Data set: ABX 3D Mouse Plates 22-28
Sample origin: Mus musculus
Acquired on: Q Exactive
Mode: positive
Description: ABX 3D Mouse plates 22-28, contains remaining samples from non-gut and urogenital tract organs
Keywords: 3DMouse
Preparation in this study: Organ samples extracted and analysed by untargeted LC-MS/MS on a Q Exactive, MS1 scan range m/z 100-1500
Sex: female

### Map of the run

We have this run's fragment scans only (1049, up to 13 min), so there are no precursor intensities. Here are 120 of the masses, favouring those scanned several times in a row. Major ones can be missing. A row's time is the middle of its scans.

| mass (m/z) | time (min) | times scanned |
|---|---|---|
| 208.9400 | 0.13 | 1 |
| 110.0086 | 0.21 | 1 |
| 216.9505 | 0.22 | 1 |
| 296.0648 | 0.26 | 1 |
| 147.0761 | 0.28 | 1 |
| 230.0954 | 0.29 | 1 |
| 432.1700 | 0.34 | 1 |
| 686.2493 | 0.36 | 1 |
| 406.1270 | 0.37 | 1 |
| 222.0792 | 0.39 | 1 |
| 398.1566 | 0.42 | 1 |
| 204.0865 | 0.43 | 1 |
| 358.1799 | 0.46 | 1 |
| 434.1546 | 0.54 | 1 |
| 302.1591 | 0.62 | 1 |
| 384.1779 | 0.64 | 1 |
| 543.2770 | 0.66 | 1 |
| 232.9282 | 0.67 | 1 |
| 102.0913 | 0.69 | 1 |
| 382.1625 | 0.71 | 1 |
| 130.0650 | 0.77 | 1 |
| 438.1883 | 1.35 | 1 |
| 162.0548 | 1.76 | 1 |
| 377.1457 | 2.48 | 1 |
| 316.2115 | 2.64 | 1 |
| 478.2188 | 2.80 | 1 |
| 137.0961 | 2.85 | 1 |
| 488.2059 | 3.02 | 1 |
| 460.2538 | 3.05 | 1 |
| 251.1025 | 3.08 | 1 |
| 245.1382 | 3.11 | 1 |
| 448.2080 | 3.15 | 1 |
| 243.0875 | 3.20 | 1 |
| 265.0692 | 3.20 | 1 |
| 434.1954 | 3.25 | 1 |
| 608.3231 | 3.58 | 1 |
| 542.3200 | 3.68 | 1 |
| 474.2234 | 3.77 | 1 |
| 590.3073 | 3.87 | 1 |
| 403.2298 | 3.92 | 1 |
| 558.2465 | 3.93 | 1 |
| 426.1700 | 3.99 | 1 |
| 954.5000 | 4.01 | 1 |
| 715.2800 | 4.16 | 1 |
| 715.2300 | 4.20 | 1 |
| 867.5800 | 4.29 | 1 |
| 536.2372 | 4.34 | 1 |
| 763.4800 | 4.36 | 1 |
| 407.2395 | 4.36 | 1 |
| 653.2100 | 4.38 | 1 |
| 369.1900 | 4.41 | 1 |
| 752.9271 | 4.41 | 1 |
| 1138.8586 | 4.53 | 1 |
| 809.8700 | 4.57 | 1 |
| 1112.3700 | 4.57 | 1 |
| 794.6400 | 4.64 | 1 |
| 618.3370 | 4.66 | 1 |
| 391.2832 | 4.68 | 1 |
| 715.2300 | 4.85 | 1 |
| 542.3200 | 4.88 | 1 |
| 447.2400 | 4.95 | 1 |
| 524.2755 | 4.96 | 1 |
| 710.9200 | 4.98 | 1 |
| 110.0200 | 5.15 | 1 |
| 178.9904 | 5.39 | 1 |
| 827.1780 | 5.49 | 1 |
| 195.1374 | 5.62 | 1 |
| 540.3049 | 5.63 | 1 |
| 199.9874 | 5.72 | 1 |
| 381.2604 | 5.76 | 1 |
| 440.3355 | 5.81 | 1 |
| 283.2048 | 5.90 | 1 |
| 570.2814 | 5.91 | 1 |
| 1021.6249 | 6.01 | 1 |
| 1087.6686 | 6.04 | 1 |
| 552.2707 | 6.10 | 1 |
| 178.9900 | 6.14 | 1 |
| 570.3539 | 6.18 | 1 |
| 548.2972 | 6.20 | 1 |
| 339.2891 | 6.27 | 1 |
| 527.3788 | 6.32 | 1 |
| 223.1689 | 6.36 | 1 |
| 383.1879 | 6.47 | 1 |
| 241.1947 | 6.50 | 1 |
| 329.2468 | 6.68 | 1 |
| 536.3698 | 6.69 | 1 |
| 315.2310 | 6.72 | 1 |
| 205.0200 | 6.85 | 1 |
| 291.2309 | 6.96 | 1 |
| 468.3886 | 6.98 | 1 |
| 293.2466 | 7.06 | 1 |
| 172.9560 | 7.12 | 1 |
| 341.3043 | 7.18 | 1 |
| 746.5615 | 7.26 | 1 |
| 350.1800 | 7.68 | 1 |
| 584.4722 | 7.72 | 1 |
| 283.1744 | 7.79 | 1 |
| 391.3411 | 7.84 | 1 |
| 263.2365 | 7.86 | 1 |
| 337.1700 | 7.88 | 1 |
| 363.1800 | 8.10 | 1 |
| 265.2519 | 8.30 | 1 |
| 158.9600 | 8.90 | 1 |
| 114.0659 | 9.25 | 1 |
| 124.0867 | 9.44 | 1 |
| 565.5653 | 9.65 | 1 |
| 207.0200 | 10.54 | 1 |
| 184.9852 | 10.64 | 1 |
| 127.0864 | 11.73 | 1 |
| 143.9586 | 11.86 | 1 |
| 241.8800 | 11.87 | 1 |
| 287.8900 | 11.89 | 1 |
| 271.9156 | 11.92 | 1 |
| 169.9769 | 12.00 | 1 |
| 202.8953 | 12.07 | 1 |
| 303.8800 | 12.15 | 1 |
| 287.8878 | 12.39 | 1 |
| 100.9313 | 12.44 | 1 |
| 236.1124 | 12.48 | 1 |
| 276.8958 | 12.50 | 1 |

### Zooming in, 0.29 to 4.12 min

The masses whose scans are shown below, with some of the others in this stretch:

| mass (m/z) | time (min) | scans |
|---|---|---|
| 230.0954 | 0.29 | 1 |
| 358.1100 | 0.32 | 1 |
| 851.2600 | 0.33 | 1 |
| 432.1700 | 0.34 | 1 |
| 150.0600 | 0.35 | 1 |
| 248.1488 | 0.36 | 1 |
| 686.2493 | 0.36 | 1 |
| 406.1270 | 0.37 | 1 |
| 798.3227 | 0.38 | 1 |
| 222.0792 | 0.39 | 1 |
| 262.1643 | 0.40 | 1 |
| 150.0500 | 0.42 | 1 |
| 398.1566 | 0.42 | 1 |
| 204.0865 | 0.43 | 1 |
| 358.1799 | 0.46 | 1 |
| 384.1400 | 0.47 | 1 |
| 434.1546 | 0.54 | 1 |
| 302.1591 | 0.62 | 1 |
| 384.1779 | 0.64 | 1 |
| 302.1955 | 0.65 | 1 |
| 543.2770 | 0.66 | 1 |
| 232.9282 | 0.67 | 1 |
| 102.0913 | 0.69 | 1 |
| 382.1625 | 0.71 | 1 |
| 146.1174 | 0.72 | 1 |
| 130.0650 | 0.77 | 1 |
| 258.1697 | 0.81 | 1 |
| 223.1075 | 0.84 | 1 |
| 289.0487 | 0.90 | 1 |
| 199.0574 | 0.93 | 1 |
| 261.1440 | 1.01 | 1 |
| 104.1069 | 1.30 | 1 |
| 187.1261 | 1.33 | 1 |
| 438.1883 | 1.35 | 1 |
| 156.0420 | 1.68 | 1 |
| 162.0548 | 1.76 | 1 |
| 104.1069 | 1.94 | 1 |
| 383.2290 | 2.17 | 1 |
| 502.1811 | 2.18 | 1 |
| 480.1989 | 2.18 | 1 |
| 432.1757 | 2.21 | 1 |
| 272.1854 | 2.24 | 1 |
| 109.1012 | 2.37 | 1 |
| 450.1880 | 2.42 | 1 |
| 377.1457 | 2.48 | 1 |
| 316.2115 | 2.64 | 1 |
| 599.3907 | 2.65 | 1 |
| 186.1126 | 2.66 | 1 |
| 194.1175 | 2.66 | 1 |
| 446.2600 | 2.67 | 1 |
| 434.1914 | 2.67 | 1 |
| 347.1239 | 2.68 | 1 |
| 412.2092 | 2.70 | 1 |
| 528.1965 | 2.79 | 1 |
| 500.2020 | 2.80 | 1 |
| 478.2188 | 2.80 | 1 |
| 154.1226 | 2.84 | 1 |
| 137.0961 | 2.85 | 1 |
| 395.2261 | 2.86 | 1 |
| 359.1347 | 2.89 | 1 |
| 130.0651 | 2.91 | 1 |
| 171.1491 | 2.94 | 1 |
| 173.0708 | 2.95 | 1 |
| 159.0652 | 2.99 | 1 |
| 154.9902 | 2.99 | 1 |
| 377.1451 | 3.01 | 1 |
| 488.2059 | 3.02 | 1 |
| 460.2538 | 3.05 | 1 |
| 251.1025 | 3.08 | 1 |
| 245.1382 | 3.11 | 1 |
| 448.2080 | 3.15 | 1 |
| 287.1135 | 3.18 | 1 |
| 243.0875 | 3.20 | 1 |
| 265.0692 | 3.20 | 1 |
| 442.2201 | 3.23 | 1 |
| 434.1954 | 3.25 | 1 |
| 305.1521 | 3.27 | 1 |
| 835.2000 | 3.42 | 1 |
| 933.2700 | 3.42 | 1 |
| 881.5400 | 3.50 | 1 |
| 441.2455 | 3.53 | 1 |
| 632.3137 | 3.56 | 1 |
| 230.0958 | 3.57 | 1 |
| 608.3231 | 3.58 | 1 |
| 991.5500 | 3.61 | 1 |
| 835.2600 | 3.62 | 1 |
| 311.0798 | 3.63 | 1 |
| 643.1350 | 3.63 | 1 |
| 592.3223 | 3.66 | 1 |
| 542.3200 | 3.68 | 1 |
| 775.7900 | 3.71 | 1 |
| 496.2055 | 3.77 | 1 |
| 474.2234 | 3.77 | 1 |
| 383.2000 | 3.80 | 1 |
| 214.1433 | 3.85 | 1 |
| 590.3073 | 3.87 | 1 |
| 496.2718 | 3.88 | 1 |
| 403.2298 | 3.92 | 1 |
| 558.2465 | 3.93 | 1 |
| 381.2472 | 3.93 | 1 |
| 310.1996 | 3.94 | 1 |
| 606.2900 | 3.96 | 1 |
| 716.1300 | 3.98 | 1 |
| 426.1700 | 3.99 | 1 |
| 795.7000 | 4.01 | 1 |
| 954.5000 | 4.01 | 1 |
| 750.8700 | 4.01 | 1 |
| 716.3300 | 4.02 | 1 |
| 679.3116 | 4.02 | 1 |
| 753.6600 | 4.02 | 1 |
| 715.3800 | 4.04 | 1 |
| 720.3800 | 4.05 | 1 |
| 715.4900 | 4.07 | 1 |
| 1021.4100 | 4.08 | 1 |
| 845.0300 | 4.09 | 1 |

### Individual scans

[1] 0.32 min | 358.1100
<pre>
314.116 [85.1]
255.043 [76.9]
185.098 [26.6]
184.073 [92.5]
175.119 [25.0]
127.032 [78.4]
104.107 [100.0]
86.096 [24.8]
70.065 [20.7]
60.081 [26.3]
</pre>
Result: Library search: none. No confident formula. Small ions: 104.107 C5H14NO+, 86.096 C5H12N+, 70.065 C4H8N+, 60.081 C3H10N+. Often a marker: 104.107 (choline), 70.065 (proline immonium); isomers are possible.

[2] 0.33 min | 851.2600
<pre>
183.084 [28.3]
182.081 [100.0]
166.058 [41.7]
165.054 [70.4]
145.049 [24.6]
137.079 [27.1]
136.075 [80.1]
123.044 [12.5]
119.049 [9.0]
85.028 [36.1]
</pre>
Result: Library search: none. No confident formula. Small ions: 136.075 C8H10NO+, 123.044 C7H7O2+, 85.028 C4H5O2+. Often a marker: 136.075 (tyrosine immonium); isomers are possible.

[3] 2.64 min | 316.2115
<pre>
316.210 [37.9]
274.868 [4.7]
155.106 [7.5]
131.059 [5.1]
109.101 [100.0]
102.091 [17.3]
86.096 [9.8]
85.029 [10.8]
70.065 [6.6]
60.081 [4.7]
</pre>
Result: A weak lead: CAR 9:1;O, C16H29NO5, [M+H]+.
Fragment ions: 60.081 = C3H10N+; 70.065 = C4H8N+; 85.029 = C4H5O2+; 86.096 = C5H12N+; 102.091 = C5H12NO+; 109.101 = C8H13+; 155.106 = C9H15O2+; 316.210 = C16H30NO5+ (precursor)

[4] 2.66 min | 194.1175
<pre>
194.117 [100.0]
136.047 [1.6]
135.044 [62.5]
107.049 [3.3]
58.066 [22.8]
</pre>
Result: Tentatively (4-carboxyphenyl)methyl-trimethylazanium, C[N+](C)(C)Cc1ccc(C(=O)O)cc1 (C11H16NO2, [M]+).
Ranked candidates for C11H16NO2 [M]+: 0.58 (4-carboxyphenyl)methyl-trimethylazanium, C[N+](C)(C)Cc1ccc(C(=O)O)cc1; 0.06 (3-carboxyphenyl)methyl-trimethylazanium, C[N+](C)(C)Cc1cccc(C(=O)O)c1; 0.36 other
Fragment ions: 58.066 = C3H8N+; 107.049 = C7H7O+ (C4H9NO lost); 135.044 = C8H7O2+ (C3H9N lost); 194.117 = C11H16NO2+ (precursor)

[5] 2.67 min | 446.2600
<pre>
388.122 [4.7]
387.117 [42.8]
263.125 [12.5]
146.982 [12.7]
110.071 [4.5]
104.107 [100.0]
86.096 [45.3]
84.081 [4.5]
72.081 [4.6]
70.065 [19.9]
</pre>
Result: Likely formula C19H35N5O7 ([M+H]+, ion C19H36N5O7+). This scan alone may not settle the call.
Fragment ions: 70.065 = C4H8N+; 72.081 = C4H10N+; 84.081 = C5H10N+; 86.096 = C5H12N+; 104.107 = C5H14NO+; 110.071 = C5H8N3+

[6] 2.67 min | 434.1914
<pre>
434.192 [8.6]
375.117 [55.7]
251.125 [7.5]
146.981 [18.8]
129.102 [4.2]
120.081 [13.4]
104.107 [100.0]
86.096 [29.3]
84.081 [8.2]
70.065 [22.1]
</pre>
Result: A weak lead: LPC 9:1;O, C17H34NO8P, [M+Na]+.
Fragment ions: 70.065 = C4H8N+; 84.081 = C5H10N+; 86.096 = C5H12N+; 104.107 = C5H14NO+; 120.081 = C8H10N+; 146.981 = C2H5NaO4P+; 251.125 = C12H20NaO4+; 375.117 = C14H25NaO8P+ (C3H9N lost); 434.192 = C17H34NNaO8P+ (precursor)

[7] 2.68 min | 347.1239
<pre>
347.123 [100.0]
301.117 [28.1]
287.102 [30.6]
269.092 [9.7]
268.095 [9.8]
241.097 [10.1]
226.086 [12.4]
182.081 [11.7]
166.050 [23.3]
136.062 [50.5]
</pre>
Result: Tentative composition C17H19N2O6+.
Ranked candidates for C17H18N2O6 [M+H]+: 0.14 O=Cc1cc(CCC(=O)O)c(Cc2[nH]c(C=O)cc2CCC(=O)O)[nH]1; 0.86 other
Fragment ions: 166.050 = C8H8NO3+; 182.081 = C9H12NO3+; 226.086 = C14H12NO2+; 241.097 = C14H13N2O2+; 268.095 = C13H16O6+•; 269.092 = C15H13N2O3+ (C2H6O3 lost); 287.102 = C15H15N2O4+ (C2H4O2 lost); 301.117 = C16H17N2O4+ (CH2O2 lost); 347.123 = C17H19N2O6+ (precursor)

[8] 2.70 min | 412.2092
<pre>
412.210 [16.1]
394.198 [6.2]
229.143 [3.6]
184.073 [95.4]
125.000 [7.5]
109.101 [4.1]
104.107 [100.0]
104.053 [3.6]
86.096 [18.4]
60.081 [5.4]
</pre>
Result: Appears at about the same time as scan 6, and the two masses fit one molecule, C17H34NO8P, as [M+Na]+ there and [M+H]+ here. A weak lead: LPC 9:1;O, C17H34NO8P, [M+H]+.
Fragment ions: 60.081 = C3H10N+; 86.096 = C5H12N+; 104.107 = C5H14NO+; 109.101 = C8H13+; 125.000 = C2H6O4P+; 184.073 = C5H15NO4P+; 394.198 = C17H33NO7P+ (H2O lost); 412.210 = C17H35NO8P+ (precursor)

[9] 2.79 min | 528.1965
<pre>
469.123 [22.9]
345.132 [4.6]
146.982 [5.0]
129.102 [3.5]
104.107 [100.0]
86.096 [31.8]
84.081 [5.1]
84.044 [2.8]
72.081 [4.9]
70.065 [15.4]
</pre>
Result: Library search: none. Ranked ion formulas (unconfirmed): C26H30N3O9+ 0.26. Precursor loses C3H9N to 469.123. Small ions: 104.107 C5H14NO+, 86.096 C5H12N+, 84.081 C5H10N+, 70.065 C4H8N+. Often a marker: 104.107 (choline), 86.096 (leucine or isoleucine immonium), 70.065 (proline immonium); isomers are possible.

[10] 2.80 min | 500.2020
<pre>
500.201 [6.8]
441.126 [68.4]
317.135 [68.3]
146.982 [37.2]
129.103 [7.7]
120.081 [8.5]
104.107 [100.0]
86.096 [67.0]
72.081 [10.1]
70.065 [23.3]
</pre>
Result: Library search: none. No confident formula. Small ions: 129.103 C6H13N2O+, 120.081 C8H10N+, 104.107 C5H14NO+, 86.096 C5H12N+, 72.081 C4H10N+, 70.065 C4H8N+. Often a marker: 104.107 (choline), 86.096 (leucine or isoleucine immonium), 70.065 (proline immonium); isomers are possible.

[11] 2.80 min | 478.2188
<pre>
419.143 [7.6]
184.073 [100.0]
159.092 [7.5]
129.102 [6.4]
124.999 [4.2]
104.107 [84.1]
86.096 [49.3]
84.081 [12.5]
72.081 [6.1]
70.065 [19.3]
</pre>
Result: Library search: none. No confident formula. Small ions: 159.092 C10H11N2+, 129.102 C6H13N2O+, 104.107 C5H14NO+, 86.096 C5H12N+, 84.081 C5H10N+, 72.081 C4H10N+, 70.065 C4H8N+. Often a marker: 104.107 (choline), 70.065 (proline immonium); isomers are possible.

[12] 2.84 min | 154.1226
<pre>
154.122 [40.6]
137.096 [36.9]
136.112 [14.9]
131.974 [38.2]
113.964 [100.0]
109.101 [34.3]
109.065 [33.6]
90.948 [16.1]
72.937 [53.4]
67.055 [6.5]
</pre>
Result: Ion formula C9H16NO+; adduct and structure open. Much of the strong signal is not assigned to this ion.

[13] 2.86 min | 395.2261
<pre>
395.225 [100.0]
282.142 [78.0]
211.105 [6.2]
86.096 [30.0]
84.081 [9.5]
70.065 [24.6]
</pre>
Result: Tentative composition C17H32N4NaO5+.
Fragment ions: 70.065 = C4H8N+; 84.081 = C5H10N+; 86.096 = C5H12N+; 211.105 = C8H16N2NaO3+; 282.142 = C11H21N3NaO4+; 395.225 = C17H32N4NaO5+ (precursor)

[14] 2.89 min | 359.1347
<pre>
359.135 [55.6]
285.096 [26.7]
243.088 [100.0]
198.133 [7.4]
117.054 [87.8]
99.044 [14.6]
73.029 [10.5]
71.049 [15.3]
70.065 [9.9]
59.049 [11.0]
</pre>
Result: Tentatively CC(=O)C(O)C(O)Cn1c2nc(=O)[nH]c(=O)c-2nc2cc(C)c(C)cc21 or a related isomer (C17H18N4O5, [M+H]+).
Ranked candidates: 0.16 CC(=O)C(O)C(O)Cn1c2nc(=O)[nH]c(=O)c-2nc2cc(C)c(C)cc21 as [M+H]+; 0.15 Cc1cc2nc3c(=O)[nH]c(=O)nc-3n(CC3OCC(O)C3O)c2cc1C as [M+H]+; 0.05 Riboflavin, Cc1cc2nc3c(=O)[nH]c(=O)nc-3n(CC(O)C(O)C(O)CO)c2cc1C as [M+H-H2O]+; 0.04 Cc1cc2nc3c(=O)[nH]c(=O)nc-3n(CC(O)C3COCO3)c2cc1C as [M+H]+; 0.60 other
Fragment ions: 59.049 = C3H7O+; 70.065 = C4H8N+; 71.049 = C4H7O+; 73.029 = C3H5O2+; 99.044 = C5H7O2+; 117.054 = C5H9O3+; 243.088 = C12H11N4O2+; 359.135 = C17H19N4O5+ (precursor)

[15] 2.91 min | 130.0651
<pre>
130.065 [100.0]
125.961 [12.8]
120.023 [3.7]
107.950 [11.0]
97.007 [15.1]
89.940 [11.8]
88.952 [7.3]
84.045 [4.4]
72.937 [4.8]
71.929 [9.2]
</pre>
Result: Tentative composition C9H8N+. The call may need more than this one scan.

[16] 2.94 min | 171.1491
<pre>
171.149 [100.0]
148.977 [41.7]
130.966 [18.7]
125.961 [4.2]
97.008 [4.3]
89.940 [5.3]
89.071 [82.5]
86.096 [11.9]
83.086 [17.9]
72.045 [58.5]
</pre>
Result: Tentatively 3-Cyclohexyl-1,1-dimethylurea, CN(C)C(=O)NC1CCCCC1 (C9H18N2O, [M+H]+).
Ranked candidates for C9H18N2O [M+H]+: 0.59 3-Cyclohexyl-1,1-dimethylurea, CN(C)C(=O)NC1CCCCC1; 0.41 other
Fragment ions: 72.045 = C3H6NO+ (C6H13N lost); 83.086 = C6H11+ (C3H8N2O lost); 86.096 = C5H12N+ (C4H7NO lost); 89.071 = C3H9N2O+ (C6H10 lost); 171.149 = C9H19N2O+ (precursor)

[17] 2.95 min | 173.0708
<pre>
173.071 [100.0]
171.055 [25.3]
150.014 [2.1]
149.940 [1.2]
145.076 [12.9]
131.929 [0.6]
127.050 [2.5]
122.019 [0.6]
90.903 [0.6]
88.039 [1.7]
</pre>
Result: Tentative composition C10H9N2O+.

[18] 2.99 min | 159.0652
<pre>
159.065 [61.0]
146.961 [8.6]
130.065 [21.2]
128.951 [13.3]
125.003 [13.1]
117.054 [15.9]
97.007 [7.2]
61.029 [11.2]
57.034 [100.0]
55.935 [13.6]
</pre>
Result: Tentative composition C7H11O4+.
Ranked candidates: 0.15 Glyceryl diacetate, CC(=O)OCC(CO)OC(C)=O as [M+H-H2O]+; 0.06 (3-acetyloxy-2-hydroxypropyl) acetate, CC(=O)OCC(O)COC(C)=O as [M+H-H2O]+; 0.06 [(E)-3-acetyloxyprop-2-enyl] acetate, CC(=O)OC=CCOC(C)=O as [M+H]+; 0.06 2-acetyloxyprop-1-enyl acetate, CC(=O)OC=C(C)OC(C)=O as [M+H]+; 0.67 other
Fragment ions: 57.034 = C3H5O+; 61.029 = C2H5O2+ (C5H6O2 lost); 117.054 = C5H9O3+ (C2H2O lost); 159.065 = C7H11O4+ (precursor)

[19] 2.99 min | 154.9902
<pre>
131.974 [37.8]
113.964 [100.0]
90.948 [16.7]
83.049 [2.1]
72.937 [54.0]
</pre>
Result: Reads as inorganic or metal-containing ion.

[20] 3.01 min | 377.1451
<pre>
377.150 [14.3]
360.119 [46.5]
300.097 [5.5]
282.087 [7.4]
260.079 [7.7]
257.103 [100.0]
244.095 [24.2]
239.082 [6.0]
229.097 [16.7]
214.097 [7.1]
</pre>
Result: Likely Riboflavin, Cc1cc2nc3c(=O)[nH]c(=O)nc-3n(CC(O)C(O)C(O)CO)c2cc1C (C17H20N4O6, [M+H]+).
Ranked candidates for C17H20N4O6 [M+H]+: 0.81 Riboflavin, Cc1cc2nc3c(=O)[nH]c(=O)nc-3n(CC(O)C(O)C(O)CO)c2cc1C; 0.19 other
Fragment ions: 214.097 = C12H12N3O+; 229.097 = C13H13N2O2+; 239.082 = C14H11N2O2+; 244.095 = C12H12N4O2+•; 257.103 = C13H13N4O2+ (*Cn1c2nc(=O)[nH]c(=O)c-2nc2cc(C)c(C)cc21); 282.087 = C15H12N3O3+; 300.097 = C15H14N3O4+ (C2H7NO2 lost); 360.119 = C17H18N3O6+ (NH3 lost)

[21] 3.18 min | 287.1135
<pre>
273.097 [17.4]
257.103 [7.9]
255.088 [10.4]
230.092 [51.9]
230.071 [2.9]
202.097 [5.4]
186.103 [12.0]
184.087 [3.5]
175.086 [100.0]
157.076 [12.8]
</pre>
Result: Likely formula C14H14N4O3 ([M+H]+, ion C14H15N4O3+).
Ranked candidates for C14H14N4O3 [M+H]+: 0.32 10-(methoxymethyl)-7,8-dimethylbenzo[g]pteridine-2,4-dione, COCn1c2nc(=O)[nH]c(=O)c-2nc2cc(C)c(C)cc21; 0.08 10-(2-hydroxyethyl)-7,8-dimethylbenzo[g]pteridine-2,4-dione, Cc1cc2nc3c(=O)[nH]c(=O)nc-3n(CCO)c2cc1C; 0.04 COCn1c(=O)nc(O)c2nc3cc(C)c(C)cc3nc21 (in silico); 0.03 Cc1cc2c(cc1C)[n+]([O-])c1c(=O)n(C)c(=O)nc-1n2C; 0.53 other
Fragment ions: 157.076 = C10H9N2+; 175.086 = C10H11N2O+; 186.103 = C11H12N3+; 202.097 = C11H12N3O+ (C3H3NO2 lost); 230.092 = C12H12N3O2+ (C2H3NO lost); 255.088 = C13H11N4O2+ (CH4O lost); 257.103 = C13H13N4O2+ (CH2O lost); 273.097 = C13H13N4O3+ (CH2 lost)

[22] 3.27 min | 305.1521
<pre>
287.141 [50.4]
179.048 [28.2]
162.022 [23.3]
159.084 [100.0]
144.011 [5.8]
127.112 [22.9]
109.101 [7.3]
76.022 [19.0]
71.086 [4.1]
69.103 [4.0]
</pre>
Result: Likely formula C13H24N2O4S ([M+H]+, ion C13H25N2O4S+).
Ranked candidates for C13H24N2O4S [M+H]+: 0.22 CCCCCC(=O)CCSCC(N)C(=O)NCC(=O)O (in silico); 0.78 other
Fragment ions: 71.086 = C5H11+; 76.022 = C2H6NS+; 109.101 = C8H13+; 127.112 = C8H15O+; 144.011 = C5H6NO2S+; 159.084 = C8H15OS+; 162.022 = C5H8NO3S+; 179.048 = C5H11N2O3S+; 287.141 = C13H23N2O3S+ (H2O lost)

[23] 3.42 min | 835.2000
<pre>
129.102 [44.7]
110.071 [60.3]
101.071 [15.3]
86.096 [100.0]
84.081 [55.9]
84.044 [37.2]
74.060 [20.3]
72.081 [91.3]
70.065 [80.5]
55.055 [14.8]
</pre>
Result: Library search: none. No confident formula. Small ions: 129.102 C6H13N2O+, 110.071 C5H8N3+, 101.071 C4H9N2O+, 86.096 C5H12N+, 84.081 C5H10N+, 84.044 C4H6NO+, 74.060 C3H8NO+, 72.081 C4H10N+, 70.065 C4H8N+, 55.055 C4H7+. Often a marker: 110.071 (histidine immonium), 86.096 (leucine or isoleucine immonium), 84.081 (lysine or pipecolate immonium); isomers are possible.

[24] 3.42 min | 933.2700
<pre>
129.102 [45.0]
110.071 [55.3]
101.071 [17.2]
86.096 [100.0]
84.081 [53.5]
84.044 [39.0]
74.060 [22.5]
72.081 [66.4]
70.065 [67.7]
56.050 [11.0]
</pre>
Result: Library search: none. No confident formula. Small ions: 129.102 C6H13N2O+, 110.071 C5H8N3+, 101.071 C4H9N2O+, 86.096 C5H12N+, 84.081 C5H10N+, 84.044 C4H6NO+, 74.060 C3H8NO+, 72.081 C4H10N+, 70.065 C4H8N+, 56.050 C3H6N+. Often a marker: 110.071 (histidine immonium), 86.096 (leucine or isoleucine immonium), 84.081 (lysine or pipecolate immonium); isomers are possible.

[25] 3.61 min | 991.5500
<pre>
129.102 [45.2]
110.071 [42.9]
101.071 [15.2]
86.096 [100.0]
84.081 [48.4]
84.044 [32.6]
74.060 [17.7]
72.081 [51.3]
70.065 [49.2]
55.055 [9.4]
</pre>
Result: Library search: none. No confident formula. Small ions: 129.102 C6H13N2O+, 110.071 C5H8N3+, 101.071 C4H9N2O+, 86.096 C5H12N+, 84.081 C5H10N+, 84.044 C4H6NO+, 74.060 C3H8NO+, 72.081 C4H10N+, 70.065 C4H8N+, 55.055 C4H7+. Often a marker: 110.071 (histidine immonium), 86.096 (leucine or isoleucine immonium), 84.081 (lysine or pipecolate immonium); isomers are possible.

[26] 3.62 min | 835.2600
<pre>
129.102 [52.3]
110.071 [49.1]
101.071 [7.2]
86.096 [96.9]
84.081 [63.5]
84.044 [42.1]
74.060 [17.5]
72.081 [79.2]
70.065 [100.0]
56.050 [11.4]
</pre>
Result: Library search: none. No confident formula. Small ions: 129.102 C6H13N2O+, 110.071 C5H8N3+, 101.071 C4H9N2O+, 86.096 C5H12N+, 84.081 C5H10N+, 84.044 C4H6NO+, 74.060 C3H8NO+, 72.081 C4H10N+, 70.065 C4H8N+, 56.050 C3H6N+. Often a marker: 110.071 (histidine immonium), 86.096 (leucine or isoleucine immonium), 84.081 (lysine or pipecolate immonium); isomers are possible.

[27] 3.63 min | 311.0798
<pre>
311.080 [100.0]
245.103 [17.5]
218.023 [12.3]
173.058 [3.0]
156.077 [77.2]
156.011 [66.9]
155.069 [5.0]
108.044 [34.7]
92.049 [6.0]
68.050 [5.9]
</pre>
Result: C12H14N4O4S, seen as [M+H]+. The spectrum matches Sulfadimethoxine, COc1cc(NS(=O)(=O)c2ccc(N)cc2)nc(OC)n1 (MSI level 2). Alternative with the same formula: Sulfadoxine (COc1ncnc(NS(=O)(=O)c2ccc(N)cc2)c1OC).
Fragment ions: 92.049 = C6H6N+; 108.044 = C6H6NO+; 156.011 = C6H6NO2S+; 156.077 = C6H10N3O2+; 218.023 = C6H8N3O4S+ (C6H7N lost); 245.103 = C12H13N4O2+ (H2O2S lost); 311.080 = C12H15N4O4S+ (precursor)

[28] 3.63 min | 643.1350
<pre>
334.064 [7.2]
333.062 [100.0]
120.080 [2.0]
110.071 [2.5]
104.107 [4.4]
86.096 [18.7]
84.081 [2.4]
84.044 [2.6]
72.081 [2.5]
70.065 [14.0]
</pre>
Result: Appears at about the same time as scan 27, and together they fit one molecule, C12H14N4O4S, as [M+H]+ there and [2M+Na]+ here. So this ion is probably C24H28N8NaO8S2+.
Fragment ions: 70.065 = C4H8N+; 86.096 = C5H12N+; 104.107 = C5H14NO+

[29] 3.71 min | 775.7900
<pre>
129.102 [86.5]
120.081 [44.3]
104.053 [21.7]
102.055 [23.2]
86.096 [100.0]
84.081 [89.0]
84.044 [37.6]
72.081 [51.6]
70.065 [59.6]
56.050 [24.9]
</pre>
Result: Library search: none. No confident formula. Small ions: 129.102 C6H13N2O+, 120.081 C8H10N+, 102.055 C4H8NO2+, 86.096 C5H12N+, 84.081 C5H10N+, 84.044 C4H6NO+, 72.081 C4H10N+, 70.065 C4H8N+, 56.050 C3H6N+. Often a marker: 120.081 (phenylalanine immonium), 86.096 (leucine or isoleucine immonium), 84.081 (lysine or pipecolate immonium); isomers are possible.

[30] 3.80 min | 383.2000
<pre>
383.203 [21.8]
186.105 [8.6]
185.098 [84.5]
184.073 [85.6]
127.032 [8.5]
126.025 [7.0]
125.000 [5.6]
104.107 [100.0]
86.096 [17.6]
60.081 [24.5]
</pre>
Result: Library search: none. No confident formula. Small ions: 104.107 C5H14NO+, 86.096 C5H12N+, 60.081 C3H10N+. Often a marker: 104.107 (choline); isomers are possible.

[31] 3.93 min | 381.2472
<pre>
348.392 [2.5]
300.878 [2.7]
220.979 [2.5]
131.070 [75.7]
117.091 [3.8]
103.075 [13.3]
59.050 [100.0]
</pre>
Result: Likely formula C18H36O8 ([M+H]+, ion C18H37O8+). Likely class: Organooxygen compounds.
Ranked candidates for C18H36O8 [M+H]+: 0.18 CC(O)COC(C)COC(C)COC(C)COC(C)COC(C)C(=O)O (in silico); 0.05 CC(O)COC(C)COC(C)COC(C)C(=O)OC(C)COC(C)CO; 0.03 CC(O)COC(C)COC(C)COC(C)COC(C)COCCC(=O)O; 0.74 other
Fragment ions: 59.050 = C3H7O+; 103.075 = C5H11O2+; 131.070 = C6H11O3+

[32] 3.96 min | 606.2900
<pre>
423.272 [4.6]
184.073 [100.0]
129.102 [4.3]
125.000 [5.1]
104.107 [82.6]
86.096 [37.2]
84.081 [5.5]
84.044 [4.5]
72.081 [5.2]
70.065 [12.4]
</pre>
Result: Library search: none. No confident formula. Small ions: 104.107 C5H14NO+, 86.096 C5H12N+, 84.081 C5H10N+, 72.081 C4H10N+, 70.065 C4H8N+. Often a marker: 104.107 (choline); isomers are possible.

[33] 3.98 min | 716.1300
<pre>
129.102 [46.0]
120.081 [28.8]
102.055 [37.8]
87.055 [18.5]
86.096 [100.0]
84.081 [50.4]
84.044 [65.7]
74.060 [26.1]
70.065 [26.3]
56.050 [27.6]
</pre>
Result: Formula only (level 4): C20H33N3O23S, [M+H]+.
Fragment ions: 56.050 = C3H6N+; 70.065 = C4H8N+; 74.060 = C3H8NO+; 84.044 = C4H6NO+; 84.081 = C5H10N+; 86.096 = C5H12N+; 87.055 = C3H7N2O+; 102.055 = C4H8NO2+; 120.081 = C8H10N+; 129.102 = C6H13N2O+

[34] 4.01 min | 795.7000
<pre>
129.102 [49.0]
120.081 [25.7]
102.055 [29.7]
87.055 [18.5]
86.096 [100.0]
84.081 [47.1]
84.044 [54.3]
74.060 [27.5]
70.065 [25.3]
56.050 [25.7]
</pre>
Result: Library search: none. No confident formula. Small ions: 129.102 C6H13N2O+, 120.081 C8H10N+, 102.055 C4H8NO2+, 87.055 C3H7N2O+, 86.096 C5H12N+, 84.081 C5H10N+, 84.044 C4H6NO+, 74.060 C3H8NO+, 70.065 C4H8N+, 56.050 C3H6N+. Often a marker: 120.081 (phenylalanine immonium), 86.096 (leucine or isoleucine immonium), 84.081 (lysine or pipecolate immonium); isomers are possible.

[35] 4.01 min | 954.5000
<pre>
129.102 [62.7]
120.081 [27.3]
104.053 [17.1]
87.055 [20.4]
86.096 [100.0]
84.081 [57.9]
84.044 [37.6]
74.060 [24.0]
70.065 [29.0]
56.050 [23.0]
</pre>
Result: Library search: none. No confident formula. Small ions: 129.102 C6H13N2O+, 120.081 C8H10N+, 87.055 C3H7N2O+, 86.096 C5H12N+, 84.081 C5H10N+, 84.044 C4H6NO+, 74.060 C3H8NO+, 70.065 C4H8N+, 56.050 C3H6N+. Often a marker: 120.081 (phenylalanine immonium), 86.096 (leucine or isoleucine immonium), 84.081 (lysine or pipecolate immonium); isomers are possible.

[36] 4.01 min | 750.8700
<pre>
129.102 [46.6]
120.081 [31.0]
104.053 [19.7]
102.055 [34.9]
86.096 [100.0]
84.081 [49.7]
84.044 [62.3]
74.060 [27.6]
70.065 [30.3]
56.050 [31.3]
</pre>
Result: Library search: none. No confident formula. Small ions: 129.102 C6H13N2O+, 120.081 C8H10N+, 102.055 C4H8NO2+, 86.096 C5H12N+, 84.081 C5H10N+, 84.044 C4H6NO+, 74.060 C3H8NO+, 70.065 C4H8N+, 56.050 C3H6N+. Often a marker: 120.081 (phenylalanine immonium), 86.096 (leucine or isoleucine immonium), 84.081 (lysine or pipecolate immonium); isomers are possible.

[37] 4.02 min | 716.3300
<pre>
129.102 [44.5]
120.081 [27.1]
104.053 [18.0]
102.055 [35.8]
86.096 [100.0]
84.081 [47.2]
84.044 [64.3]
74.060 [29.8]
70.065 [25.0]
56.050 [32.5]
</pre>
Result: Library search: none. Ranked ion formulas (unconfirmed): C39H50N5O4S2+ 0.09. Small ions: 129.102 C6H13N2O+, 120.081 C8H10N+, 102.055 C4H8NO2+, 86.096 C5H12N+, 84.081 C5H10N+, 84.044 C4H6NO+, 74.060 C3H8NO+, 70.065 C4H8N+, 56.050 C3H6N+. Often a marker: 120.081 (phenylalanine immonium), 86.096 (leucine or isoleucine immonium), 84.081 (lysine or pipecolate immonium); isomers are possible.

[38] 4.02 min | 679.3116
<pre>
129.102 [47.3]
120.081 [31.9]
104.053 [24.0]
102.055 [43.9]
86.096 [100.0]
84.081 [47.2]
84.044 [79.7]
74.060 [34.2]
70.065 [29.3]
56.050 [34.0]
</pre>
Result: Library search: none. No confident formula. Small ions: 129.102 C6H13N2O+, 120.081 C8H10N+, 102.055 C4H8NO2+, 86.096 C5H12N+, 84.081 C5H10N+, 84.044 C4H6NO+, 74.060 C3H8NO+, 70.065 C4H8N+, 56.050 C3H6N+. Often a marker: 120.081 (phenylalanine immonium), 86.096 (leucine or isoleucine immonium), 84.081 (lysine or pipecolate immonium); isomers are possible.

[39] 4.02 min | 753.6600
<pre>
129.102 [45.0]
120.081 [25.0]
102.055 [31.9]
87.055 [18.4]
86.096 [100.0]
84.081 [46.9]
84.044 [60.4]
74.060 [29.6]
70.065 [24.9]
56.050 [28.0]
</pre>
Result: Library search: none. No confident formula. Small ions: 129.102 C6H13N2O+, 120.081 C8H10N+, 102.055 C4H8NO2+, 87.055 C3H7N2O+, 86.096 C5H12N+, 84.081 C5H10N+, 84.044 C4H6NO+, 74.060 C3H8NO+, 70.065 C4H8N+, 56.050 C3H6N+. Often a marker: 120.081 (phenylalanine immonium), 86.096 (leucine or isoleucine immonium), 84.081 (lysine or pipecolate immonium); isomers are possible.

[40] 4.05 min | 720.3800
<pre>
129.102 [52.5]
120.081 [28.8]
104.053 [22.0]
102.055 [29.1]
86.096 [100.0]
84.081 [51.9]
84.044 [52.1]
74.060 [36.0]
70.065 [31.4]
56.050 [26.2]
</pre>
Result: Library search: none. No confident formula. Small ions: 129.102 C6H13N2O+, 120.081 C8H10N+, 102.055 C4H8NO2+, 86.096 C5H12N+, 84.081 C5H10N+, 84.044 C4H6NO+, 74.060 C3H8NO+, 70.065 C4H8N+, 56.050 C3H6N+. Often a marker: 120.081 (phenylalanine immonium), 86.096 (leucine or isoleucine immonium), 84.081 (lysine or pipecolate immonium); isomers are possible.

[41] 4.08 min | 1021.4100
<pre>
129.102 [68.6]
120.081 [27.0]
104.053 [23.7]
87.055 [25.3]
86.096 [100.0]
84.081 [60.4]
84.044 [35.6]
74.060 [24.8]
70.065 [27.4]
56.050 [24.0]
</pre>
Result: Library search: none. No confident formula. Small ions: 129.102 C6H13N2O+, 120.081 C8H10N+, 87.055 C3H7N2O+, 86.096 C5H12N+, 84.081 C5H10N+, 84.044 C4H6NO+, 74.060 C3H8NO+, 70.065 C4H8N+, 56.050 C3H6N+. Often a marker: 120.081 (phenylalanine immonium), 86.096 (leucine or isoleucine immonium), 84.081 (lysine or pipecolate immonium); isomers are possible.

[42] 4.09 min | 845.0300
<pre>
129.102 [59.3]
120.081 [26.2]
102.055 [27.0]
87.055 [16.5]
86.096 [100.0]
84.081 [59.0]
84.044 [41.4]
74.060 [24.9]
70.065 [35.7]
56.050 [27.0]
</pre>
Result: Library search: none. No confident formula. Small ions: 129.102 C6H13N2O+, 120.081 C8H10N+, 102.055 C4H8NO2+, 87.055 C3H7N2O+, 86.096 C5H12N+, 84.081 C5H10N+, 84.044 C4H6NO+, 74.060 C3H8NO+, 70.065 C4H8N+, 56.050 C3H6N+. Often a marker: 120.081 (phenylalanine immonium), 86.096 (leucine or isoleucine immonium), 84.081 (lysine or pipecolate immonium); isomers are possible.

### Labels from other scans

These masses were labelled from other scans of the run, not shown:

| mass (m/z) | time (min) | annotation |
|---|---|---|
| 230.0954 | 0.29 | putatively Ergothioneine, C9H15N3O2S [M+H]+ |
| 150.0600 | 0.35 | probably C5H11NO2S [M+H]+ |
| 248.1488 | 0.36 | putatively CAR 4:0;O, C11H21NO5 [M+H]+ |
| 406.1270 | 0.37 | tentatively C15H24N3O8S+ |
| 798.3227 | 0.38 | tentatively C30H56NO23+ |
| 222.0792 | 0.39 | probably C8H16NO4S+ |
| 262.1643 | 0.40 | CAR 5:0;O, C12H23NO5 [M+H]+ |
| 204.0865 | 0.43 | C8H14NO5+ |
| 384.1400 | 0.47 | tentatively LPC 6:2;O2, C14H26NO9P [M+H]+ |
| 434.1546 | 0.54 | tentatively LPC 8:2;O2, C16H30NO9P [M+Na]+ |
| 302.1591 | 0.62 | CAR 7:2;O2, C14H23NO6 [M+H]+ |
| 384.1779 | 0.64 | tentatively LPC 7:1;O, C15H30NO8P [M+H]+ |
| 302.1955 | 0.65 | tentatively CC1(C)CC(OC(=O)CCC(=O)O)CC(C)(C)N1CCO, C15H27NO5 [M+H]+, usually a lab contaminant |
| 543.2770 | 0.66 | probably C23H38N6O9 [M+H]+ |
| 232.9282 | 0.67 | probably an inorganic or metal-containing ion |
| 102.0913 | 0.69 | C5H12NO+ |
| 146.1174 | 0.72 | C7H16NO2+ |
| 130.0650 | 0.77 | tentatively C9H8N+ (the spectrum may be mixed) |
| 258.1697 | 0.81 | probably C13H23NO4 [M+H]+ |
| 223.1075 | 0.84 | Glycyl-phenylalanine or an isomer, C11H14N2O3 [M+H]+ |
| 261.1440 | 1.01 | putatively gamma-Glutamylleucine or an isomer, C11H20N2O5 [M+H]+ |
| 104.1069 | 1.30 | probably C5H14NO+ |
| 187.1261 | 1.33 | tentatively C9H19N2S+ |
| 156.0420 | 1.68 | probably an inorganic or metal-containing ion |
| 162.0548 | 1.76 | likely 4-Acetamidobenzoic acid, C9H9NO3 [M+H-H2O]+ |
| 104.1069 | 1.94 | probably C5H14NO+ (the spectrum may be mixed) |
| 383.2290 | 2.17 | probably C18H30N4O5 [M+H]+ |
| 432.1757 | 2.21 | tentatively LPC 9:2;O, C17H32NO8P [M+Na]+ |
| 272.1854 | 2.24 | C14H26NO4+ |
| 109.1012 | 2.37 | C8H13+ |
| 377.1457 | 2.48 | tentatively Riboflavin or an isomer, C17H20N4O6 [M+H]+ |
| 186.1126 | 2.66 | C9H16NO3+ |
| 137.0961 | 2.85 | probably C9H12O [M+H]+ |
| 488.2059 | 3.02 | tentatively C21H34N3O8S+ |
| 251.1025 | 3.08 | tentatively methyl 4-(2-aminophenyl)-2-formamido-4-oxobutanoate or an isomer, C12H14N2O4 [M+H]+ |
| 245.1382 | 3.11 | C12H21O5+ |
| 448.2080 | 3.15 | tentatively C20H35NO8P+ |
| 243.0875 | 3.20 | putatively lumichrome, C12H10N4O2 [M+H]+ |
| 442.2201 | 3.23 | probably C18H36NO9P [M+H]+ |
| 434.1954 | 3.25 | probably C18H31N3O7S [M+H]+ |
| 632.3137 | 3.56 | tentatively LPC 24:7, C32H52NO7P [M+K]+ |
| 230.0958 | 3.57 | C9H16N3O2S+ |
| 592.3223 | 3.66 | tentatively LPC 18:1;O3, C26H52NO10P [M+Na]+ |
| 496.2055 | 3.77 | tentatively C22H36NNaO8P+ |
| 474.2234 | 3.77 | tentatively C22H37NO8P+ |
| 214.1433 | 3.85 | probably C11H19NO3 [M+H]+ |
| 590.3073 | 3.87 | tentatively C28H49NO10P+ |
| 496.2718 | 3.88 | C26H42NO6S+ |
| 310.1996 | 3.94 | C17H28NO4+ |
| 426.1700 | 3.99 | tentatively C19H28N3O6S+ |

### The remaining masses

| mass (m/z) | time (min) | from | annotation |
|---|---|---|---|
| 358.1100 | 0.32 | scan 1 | no label |
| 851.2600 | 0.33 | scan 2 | no label |
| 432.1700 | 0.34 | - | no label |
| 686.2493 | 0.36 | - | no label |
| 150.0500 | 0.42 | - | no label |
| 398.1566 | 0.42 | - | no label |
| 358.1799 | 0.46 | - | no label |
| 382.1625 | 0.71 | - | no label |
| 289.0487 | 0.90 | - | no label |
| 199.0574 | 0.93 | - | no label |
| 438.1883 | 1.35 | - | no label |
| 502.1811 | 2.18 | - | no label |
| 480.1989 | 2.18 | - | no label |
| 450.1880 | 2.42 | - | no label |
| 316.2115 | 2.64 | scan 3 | tentatively CAR 9:1;O, C16H29NO5 [M+H]+ |
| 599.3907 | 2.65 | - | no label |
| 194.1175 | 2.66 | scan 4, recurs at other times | tentatively (4-carboxyphenyl)methyl-trimethylazanium, C11H16NO2 [M]+, usually a lab contaminant (perhaps background, or a peak's tail) |
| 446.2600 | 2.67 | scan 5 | probably C19H35N5O7 [M+H]+ |
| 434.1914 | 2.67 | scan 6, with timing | probably [M+Na]+ of the molecule that gives 412.2092 (tentatively LPC 9:1;O) |
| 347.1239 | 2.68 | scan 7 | tentatively C17H19N2O6+ |
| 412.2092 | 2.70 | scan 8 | tentatively LPC 9:1;O, C17H34NO8P [M+H]+ |
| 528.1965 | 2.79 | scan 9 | no label |
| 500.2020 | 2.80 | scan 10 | no label |
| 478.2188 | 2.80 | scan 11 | no label |
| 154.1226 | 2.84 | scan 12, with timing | probably [M+NH4]+ of the molecule that gives 137.0961 (C9H12O) |
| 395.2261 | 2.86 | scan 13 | tentatively C17H32N4NaO5+ |
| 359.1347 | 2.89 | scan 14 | tentatively CC(=O)C(O)C(O)Cn1c2nc(=O)[nH]c(=O)c-2nc2cc(C)c(C)cc21 or an isomer, C17H18N4O5 [M+H]+ |
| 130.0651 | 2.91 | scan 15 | tentatively C9H8N+ |
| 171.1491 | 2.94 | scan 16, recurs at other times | tentatively 3-Cyclohexyl-1,1-dimethylurea, C9H18N2O [M+H]+ (perhaps background, or a peak's tail) |
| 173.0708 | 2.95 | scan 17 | tentatively C10H9N2O+ |
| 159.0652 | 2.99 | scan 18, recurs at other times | tentatively C7H11O4+ (perhaps background, or a peak's tail) |
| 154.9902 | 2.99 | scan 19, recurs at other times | probably an inorganic or metal-containing ion (perhaps background, or a peak's tail) |
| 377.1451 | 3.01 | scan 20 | likely Riboflavin, C17H20N4O6 [M+H]+ |
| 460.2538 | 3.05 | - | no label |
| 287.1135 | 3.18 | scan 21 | probably C14H14N4O3 [M+H]+ |
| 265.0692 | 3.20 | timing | probably [M+Na]+ of the molecule that gives 243.0875 (putatively lumichrome) |
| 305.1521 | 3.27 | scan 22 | probably C13H24N2O4S [M+H]+ |
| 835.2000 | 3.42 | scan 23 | no label |
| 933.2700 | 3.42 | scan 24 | no label |
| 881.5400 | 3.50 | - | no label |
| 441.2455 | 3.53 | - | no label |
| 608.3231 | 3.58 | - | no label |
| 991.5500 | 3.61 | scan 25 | no label |
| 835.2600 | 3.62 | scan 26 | no label |
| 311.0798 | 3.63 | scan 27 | putatively Sulfadimethoxine or an isomer, C12H14N4O4S [M+H]+, often an added standard |
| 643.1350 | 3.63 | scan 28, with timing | probably [2M+Na]+ of the molecule that gives 311.0798 (putatively Sulfadimethoxine or an isomer), often an added standard |
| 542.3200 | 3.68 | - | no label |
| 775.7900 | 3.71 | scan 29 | no label |
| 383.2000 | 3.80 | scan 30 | no label |
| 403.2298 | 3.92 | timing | probably [M+Na]+ of the molecule that gives 381.2472 (C18H36O8) |
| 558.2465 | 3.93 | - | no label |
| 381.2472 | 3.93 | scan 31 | probably C18H36O8 [M+H]+ |
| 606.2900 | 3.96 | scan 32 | no label |
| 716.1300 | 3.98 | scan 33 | probably C20H33N3O23S [M+H]+ |
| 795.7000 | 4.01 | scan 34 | no label |
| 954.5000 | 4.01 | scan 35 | no label |
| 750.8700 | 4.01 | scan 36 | no label |
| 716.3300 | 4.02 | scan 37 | no label |
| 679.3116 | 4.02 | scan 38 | no label |
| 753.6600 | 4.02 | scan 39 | no label |
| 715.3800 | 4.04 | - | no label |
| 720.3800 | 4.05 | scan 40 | no label |
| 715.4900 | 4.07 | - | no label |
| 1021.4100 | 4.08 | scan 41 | no label |
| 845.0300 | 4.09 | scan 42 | no label |

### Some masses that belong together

- At 2.70 min, 2 masses probably come from one molecule, tentatively LPC 9:1;O (C17H34NO8P): 412.2092 [M+H]+ and 434.1914 [M+Na]+.
- At 2.85 min, 2 masses probably come from one molecule, C9H12O: 137.0961 [M+H]+ and 154.1226 [M+NH4]+.
- At 3.20 min, 2 masses probably come from one molecule, putatively lumichrome (C12H10N4O2): 243.0875 [M+H]+ and 265.0692 [M+Na]+.
- At 3.63 min, 2 masses probably come from one molecule, putatively Sulfadimethoxine or an isomer (C12H14N4O4S), often an added standard: 311.0798 [M+H]+ and 643.1350 [2M+Na]+.
- At 3.93 min, 2 masses probably come from one molecule, C18H36O8: 381.2472 [M+H]+ and 403.2298 [M+Na]+.